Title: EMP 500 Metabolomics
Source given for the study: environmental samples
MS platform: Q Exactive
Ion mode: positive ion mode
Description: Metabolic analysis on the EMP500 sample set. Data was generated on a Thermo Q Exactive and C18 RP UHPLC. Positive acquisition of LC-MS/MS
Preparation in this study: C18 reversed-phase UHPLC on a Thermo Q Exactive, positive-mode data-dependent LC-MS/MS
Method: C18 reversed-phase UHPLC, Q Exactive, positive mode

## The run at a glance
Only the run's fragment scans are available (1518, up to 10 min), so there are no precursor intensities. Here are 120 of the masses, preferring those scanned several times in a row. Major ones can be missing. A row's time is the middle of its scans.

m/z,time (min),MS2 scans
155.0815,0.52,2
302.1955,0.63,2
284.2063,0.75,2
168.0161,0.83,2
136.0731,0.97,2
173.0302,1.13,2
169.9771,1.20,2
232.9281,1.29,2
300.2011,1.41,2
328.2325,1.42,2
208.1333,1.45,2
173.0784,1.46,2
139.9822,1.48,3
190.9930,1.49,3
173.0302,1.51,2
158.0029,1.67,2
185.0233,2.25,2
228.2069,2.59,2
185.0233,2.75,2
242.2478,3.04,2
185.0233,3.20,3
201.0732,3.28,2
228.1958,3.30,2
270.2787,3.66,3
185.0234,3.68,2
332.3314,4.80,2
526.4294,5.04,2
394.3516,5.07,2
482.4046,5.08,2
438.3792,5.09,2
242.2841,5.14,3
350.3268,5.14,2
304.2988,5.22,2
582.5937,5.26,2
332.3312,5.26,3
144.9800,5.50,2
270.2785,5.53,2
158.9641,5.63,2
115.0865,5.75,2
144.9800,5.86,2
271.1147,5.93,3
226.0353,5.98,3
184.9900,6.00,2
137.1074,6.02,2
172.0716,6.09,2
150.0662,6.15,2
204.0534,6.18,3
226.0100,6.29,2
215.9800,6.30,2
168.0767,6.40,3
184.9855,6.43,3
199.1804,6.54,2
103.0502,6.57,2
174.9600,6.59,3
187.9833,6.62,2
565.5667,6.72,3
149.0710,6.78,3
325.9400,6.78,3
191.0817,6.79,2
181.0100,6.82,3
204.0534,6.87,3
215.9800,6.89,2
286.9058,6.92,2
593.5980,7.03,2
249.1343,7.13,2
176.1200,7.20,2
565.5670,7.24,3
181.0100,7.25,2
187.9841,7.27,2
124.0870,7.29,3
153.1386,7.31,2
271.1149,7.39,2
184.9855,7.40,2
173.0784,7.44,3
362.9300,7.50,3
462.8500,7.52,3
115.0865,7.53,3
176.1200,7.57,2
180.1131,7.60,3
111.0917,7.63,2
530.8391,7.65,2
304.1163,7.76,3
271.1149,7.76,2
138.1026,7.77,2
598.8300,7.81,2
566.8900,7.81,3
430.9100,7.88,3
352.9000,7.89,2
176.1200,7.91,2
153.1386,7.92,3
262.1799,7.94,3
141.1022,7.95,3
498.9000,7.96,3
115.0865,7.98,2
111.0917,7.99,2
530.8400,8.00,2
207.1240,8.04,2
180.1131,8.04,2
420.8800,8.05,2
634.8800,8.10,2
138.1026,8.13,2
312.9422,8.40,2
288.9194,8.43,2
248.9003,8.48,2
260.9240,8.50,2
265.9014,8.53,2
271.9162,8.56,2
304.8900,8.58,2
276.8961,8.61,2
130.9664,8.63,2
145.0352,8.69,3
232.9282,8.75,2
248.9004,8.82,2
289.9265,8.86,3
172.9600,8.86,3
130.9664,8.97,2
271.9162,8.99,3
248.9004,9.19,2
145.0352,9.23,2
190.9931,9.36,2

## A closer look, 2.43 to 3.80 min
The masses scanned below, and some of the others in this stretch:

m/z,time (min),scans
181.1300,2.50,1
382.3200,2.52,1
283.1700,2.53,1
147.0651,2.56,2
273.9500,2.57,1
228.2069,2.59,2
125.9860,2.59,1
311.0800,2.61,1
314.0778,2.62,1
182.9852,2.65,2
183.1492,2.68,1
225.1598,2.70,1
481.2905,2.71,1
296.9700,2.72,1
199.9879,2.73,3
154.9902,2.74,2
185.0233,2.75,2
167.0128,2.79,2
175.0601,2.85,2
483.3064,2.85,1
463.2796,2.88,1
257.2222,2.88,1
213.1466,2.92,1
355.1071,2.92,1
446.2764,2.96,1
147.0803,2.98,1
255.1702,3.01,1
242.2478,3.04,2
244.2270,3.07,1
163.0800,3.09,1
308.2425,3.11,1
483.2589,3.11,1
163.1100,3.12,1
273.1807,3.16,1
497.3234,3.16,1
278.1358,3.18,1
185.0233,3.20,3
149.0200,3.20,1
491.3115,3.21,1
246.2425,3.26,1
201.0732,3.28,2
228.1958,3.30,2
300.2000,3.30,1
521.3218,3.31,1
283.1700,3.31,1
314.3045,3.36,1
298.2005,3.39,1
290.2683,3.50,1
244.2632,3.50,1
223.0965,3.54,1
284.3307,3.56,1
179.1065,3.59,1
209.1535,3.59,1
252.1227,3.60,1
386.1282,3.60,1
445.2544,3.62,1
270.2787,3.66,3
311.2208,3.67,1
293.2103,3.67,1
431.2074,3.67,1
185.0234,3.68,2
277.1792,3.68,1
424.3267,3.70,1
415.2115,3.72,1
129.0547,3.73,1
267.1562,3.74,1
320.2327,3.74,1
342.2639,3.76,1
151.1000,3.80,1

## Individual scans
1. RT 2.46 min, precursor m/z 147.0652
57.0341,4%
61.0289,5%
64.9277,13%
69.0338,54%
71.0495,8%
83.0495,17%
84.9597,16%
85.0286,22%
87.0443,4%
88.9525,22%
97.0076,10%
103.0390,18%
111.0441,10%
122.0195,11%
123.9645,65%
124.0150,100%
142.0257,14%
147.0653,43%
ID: Composition C6H11O4+; not identified further. Some main peaks are unassigned, so the spectrum may be mixed.

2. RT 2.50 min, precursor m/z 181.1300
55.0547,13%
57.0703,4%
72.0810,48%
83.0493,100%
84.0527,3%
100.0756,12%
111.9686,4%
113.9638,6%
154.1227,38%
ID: Fragments with one fitting formula: 100.0756 C5H10NO+, 72.0810 C4H10N+, 55.0547 C4H7+.

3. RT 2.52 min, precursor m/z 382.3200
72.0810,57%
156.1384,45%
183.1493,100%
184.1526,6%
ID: Fragments with one fitting formula: 156.1384 C9H18NO+, 72.0810 C4H10N+.

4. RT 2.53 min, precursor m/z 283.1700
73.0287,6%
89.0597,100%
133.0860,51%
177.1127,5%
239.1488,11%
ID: Fragments with one fitting formula: 133.0860 C6H13O3+, 89.0597 C4H9O2+, 73.0287 C3H5O2+. Commonly read as 133.0860 (polyethylene glycol unit), 89.0597 (polyethylene glycol unit), though other structures fit.

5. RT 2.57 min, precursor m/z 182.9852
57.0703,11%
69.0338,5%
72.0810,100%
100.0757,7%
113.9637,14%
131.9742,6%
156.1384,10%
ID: Probably not a sample metabolite as such: iron adduct ion, FeC5H7N2O2+. A better scan would help confirm this. (p = 0.80)

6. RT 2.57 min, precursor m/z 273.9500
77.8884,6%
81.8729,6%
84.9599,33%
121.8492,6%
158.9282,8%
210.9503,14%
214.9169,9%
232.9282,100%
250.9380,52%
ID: Reads as inorganic or metal-containing ion. (p = 0.80)

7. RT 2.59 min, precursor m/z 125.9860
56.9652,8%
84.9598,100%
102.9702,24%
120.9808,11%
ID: Probably not a sample metabolite as such: calcium adduct ion, CaC3H4NO2+. (p = 0.65)

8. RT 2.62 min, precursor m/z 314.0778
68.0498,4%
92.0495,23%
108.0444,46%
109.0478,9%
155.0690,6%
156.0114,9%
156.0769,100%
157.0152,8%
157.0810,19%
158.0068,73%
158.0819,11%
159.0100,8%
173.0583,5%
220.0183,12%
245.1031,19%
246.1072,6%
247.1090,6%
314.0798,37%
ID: Fragments with one fitting formula: 156.0769 C6H10N3O2+, 108.0444 C6H6NO+, 92.0495 C6H6N+.

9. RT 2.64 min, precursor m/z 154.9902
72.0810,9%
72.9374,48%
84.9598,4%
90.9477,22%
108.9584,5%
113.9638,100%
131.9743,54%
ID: Reads as inorganic or metal-containing ion. (p = 0.80)

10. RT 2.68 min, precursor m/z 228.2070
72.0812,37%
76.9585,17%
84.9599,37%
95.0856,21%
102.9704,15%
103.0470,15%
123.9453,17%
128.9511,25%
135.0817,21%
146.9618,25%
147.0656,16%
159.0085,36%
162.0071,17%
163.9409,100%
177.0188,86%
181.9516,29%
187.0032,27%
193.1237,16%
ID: Composition C12H26N3O+; not identified further. A better scan would help confirm this. Some main peaks are unassigned, so the spectrum may be mixed.

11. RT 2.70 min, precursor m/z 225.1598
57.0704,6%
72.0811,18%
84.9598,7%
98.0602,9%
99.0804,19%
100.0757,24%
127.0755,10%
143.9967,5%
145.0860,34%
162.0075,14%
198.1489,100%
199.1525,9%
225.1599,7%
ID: Best ion formula, uncertain: C12H21N2O2+. (p = 0.53).
Peak formulas, by exact mass:
57.0704 = C4H9+ loss of C8H12N2O2
72.0811 = C4H10N+ loss of C8H11NO2
98.0602 = C5H8NO+ loss of C7H13NO
99.0804 = C6H11O+ loss of C6H10N2O
100.0757 = C5H10NO+ loss of C7H11NO
127.0755 = C7H11O2+ loss of C5H10N2
198.1489 = C11H20NO2+ loss of HCN
225.1599 = precursor

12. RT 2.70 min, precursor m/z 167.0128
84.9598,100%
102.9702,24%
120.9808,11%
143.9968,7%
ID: Reads as inorganic or metal-containing ion. (p = 0.80)

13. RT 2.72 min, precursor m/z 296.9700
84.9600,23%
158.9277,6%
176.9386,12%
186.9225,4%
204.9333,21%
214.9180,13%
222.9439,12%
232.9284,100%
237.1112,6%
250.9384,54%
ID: Reads as inorganic or metal-containing ion. (p = 0.80)

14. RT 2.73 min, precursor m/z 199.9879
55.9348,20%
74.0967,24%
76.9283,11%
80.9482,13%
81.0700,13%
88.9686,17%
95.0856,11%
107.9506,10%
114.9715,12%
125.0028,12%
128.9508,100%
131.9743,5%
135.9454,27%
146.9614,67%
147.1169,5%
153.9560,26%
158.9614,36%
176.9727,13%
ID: Reads as inorganic or metal-containing ion. (p = 0.80)

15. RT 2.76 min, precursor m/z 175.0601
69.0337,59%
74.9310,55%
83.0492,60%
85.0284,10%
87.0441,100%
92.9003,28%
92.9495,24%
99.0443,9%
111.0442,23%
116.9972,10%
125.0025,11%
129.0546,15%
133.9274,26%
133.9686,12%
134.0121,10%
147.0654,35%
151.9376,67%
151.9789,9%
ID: Composition C7H11O5+; not identified further. A better scan would help confirm this. (p = 0.97).
Candidates, with the chance of each:
O=COC1COC2C(O)COC12 as [M+H]+ (0.26)
O=COC(CO)C1OCC(O)C1O as [M+H-H2O]+ (0.06)
[2-(3,4-dihydroxyoxolan-2-yl)-2-hydroxyethyl] formate, O=COCC(O)C1OCC(O)C1O as [M+H-H2O]+ (0.03)
none of these (0.65)
Peak formulas, by exact mass:
69.0337 = C4H5O+ loss of C3H6O4
83.0492 = C5H7O+ loss of C2H4O4
85.0284 = C4H5O2+ loss of C3H6O3
87.0441 = C4H7O2+ loss of C3H4O3
99.0443 = C5H7O2+ loss of C2H4O3
111.0442 = C6H7O2+ loss of CH2O2 + H2O
129.0546 = C6H9O3+ loss of CH2O2
147.0654 = C6H11O4+ loss of CO

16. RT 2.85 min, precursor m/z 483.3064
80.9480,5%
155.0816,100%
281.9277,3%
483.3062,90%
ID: Fragments with one fitting formula: 155.0816 C7H11N2O2+. Tentative formulas, best first: C25H43N2O7+, score 0.10.

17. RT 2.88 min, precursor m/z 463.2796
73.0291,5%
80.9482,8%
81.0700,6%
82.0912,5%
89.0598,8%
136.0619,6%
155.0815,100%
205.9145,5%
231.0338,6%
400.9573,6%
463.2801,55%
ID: Composition C25H39N2O6+; not identified further. A better scan would help confirm this. (p = 0.94).
Peak formulas, by exact mass:
73.0291 = C3H5O2+
81.0700 = C6H9+
155.0815 = C7H11N2O2+
463.2801 = precursor

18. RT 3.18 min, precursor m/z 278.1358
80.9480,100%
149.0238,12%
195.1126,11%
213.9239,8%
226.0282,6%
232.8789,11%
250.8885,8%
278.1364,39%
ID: Composition C13H21NNaO4+; not identified further. This ion alone may not settle the call. Some main peaks are unassigned, so the spectrum may be mixed.

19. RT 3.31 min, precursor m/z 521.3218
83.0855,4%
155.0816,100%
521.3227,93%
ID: Best ion formula, uncertain: C28H45N2O7+. (p = 0.56).
Candidates, with the chance of each:
C=C1C(=O)C23C(OC)CC4C(C)(C)CCCC4(COC(C)=O)C2C(O)CC1C3OC(=O)C(N)CCCN as [M+H]+ (0.07)
CCCCCC(C=CC1C(CC=CCCCC(=O)OC)C(=O)CC1C(C#N)C(=O)OCC)OC(C)=O as [M+NH4]+ (0.04)
none of these (0.89)
Peak formulas, by exact mass:
155.0816 = C7H11N2O2+
521.3227 = precursor

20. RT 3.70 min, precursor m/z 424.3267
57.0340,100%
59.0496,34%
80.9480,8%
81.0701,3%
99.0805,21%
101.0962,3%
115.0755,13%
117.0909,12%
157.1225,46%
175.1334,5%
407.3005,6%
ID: Tentatively C=CCOCC(C)OCC(C)OCC(C)OCC(C)OCC(C)OCC(C)O (C21H42O7, [M+NH4]+). (p = 0.61). Class: Organooxygen compounds.
Candidates for C21H42O7 [M+NH4]+, with the chance of each:
C=CCOCC(C)OCC(C)OCC(C)OCC(C)OCC(C)OCC(C)O (0.61)
C=CCOC(C)COC(C)COC(C)COC(C)COC(C)COC(C)CO (in silico) (0.03)
none of these (0.36)
Peak formulas, by exact mass:
57.0340 = C3H5O+
59.0496 = C3H7O+
99.0805 = C6H11O+
115.0755 = C6H11O2+
117.0909 = C6H13O2+
157.1225 = C9H17O2+
175.1334 = C9H19O3+
407.3005 = C21H43O7+ loss of NH3

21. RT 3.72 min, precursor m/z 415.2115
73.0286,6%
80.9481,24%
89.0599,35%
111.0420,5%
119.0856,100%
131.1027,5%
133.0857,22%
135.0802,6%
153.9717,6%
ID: Composition C24H31O6+; not identified further. A better scan would help confirm this. (p = 0.97).
Peak formulas, by exact mass:
73.0286 = C3H5O2+
119.0856 = C9H11+
135.0802 = C9H11O+

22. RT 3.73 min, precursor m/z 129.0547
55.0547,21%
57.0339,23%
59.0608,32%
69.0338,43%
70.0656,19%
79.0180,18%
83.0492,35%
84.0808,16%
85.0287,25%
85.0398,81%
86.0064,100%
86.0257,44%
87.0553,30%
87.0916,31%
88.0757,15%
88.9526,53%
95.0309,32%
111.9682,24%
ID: Precursor loses CH2O2 to 83.0492, C2H4O2 to 69.0338, C2H2O3 to 55.0547. Fragments with one fitting formula: 87.0553 C3H7N2O+, 85.0398 C3H5N2O+, 85.0287 C4H5O2+, 83.0492 C5H7O+, 69.0338 C4H5O+, 59.0608 C2H7N2+, 57.0339 C3H5O+, 55.0547 C4H7+.

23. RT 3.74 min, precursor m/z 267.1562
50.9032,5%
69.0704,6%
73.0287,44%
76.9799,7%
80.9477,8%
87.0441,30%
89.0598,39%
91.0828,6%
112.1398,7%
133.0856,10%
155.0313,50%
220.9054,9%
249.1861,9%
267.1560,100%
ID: Fragments with one fitting formula: 133.0856 C6H13O3+, 89.0598 C4H9O2+, 87.0441 C4H7O2+, 73.0287 C3H5O2+, 69.0704 C5H9+. Commonly read as 133.0856 (polyethylene glycol unit), 89.0598 (polyethylene glycol unit), though other structures fit.

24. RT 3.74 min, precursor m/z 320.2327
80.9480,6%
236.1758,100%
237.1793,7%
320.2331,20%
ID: Tentative formulas, best first: C18H30N3O2+, score 0.72. The first would be C18H29N3O2 as [M+H]+.

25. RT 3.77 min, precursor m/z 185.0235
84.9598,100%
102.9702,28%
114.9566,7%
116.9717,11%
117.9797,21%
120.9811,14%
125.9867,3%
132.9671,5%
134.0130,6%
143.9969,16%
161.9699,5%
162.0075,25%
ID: Reads as inorganic or metal-containing ion. (p = 0.80)

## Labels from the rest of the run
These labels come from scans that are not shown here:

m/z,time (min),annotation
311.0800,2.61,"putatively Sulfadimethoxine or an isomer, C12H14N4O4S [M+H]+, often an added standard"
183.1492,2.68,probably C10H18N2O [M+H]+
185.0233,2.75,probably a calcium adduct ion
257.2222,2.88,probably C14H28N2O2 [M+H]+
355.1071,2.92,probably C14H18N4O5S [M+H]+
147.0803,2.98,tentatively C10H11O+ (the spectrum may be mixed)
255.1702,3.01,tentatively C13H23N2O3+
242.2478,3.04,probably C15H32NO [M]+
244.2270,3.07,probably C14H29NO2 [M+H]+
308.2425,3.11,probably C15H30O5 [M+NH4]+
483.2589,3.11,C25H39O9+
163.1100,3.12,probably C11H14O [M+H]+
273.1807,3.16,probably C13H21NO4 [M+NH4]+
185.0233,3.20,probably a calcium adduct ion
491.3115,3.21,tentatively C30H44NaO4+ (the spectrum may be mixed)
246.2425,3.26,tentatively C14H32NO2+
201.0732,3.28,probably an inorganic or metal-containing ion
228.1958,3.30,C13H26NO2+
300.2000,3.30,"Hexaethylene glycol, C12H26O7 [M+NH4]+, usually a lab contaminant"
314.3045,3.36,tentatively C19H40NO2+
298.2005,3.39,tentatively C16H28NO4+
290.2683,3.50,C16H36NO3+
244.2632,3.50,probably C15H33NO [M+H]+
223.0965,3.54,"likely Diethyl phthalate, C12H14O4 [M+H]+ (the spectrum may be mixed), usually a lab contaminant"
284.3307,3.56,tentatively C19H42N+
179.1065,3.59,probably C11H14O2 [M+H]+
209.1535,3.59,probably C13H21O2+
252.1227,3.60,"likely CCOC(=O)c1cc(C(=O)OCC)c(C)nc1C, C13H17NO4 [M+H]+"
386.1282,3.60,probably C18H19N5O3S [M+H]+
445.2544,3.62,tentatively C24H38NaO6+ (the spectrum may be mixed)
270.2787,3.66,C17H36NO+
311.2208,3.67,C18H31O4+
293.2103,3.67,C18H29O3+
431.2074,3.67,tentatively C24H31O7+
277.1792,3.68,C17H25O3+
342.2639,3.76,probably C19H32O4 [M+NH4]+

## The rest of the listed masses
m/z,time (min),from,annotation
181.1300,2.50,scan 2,unknown
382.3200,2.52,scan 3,unknown
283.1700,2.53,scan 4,unknown
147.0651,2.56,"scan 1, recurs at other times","probably C6H11O4+ (the spectrum may be mixed) (perhaps background, or a peak's tail)"
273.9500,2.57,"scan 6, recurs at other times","probably an inorganic or metal-containing ion (perhaps background, or a peak's tail)"
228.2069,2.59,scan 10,probably C12H26N3O+ (the spectrum may be mixed)
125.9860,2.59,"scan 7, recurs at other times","probably a calcium adduct ion (perhaps background, or a peak's tail)"
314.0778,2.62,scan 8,unknown
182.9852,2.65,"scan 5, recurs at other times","probably an iron adduct ion (perhaps background, or a peak's tail)"
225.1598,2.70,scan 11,tentatively C12H21N2O2+
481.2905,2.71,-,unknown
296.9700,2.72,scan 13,probably an inorganic or metal-containing ion
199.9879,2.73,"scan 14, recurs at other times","probably an inorganic or metal-containing ion (perhaps background, or a peak's tail)"
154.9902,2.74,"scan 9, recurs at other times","probably an inorganic or metal-containing ion (perhaps background, or a peak's tail)"
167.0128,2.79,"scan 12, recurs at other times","probably an inorganic or metal-containing ion (perhaps background, or a peak's tail)"
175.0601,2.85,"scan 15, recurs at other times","probably C7H11O5+ (perhaps background, or a peak's tail)"
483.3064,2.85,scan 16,unknown
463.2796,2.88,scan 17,probably C25H39N2O6+
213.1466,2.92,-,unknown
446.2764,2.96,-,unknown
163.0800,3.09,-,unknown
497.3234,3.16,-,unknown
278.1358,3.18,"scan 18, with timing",probably [M+Na]+ of the molecule that gives 273.1807 (C13H21NO4)
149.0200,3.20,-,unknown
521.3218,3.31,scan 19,tentatively C28H45N2O7+
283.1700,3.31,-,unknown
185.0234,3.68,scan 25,probably an inorganic or metal-containing ion
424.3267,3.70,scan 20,"tentatively C=CCOCC(C)OCC(C)OCC(C)OCC(C)OCC(C)OCC(C)O, C21H42O7 [M+NH4]+, usually a lab contaminant"
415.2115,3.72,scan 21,probably C24H31O6+
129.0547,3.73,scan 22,unknown
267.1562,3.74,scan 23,unknown
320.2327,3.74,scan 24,unknown
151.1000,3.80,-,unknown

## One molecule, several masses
- At 3.16 min, 2 masses probably come from one molecule, C13H21NO4: 273.1807 [M+NH4]+ and 278.1358 [M+Na]+.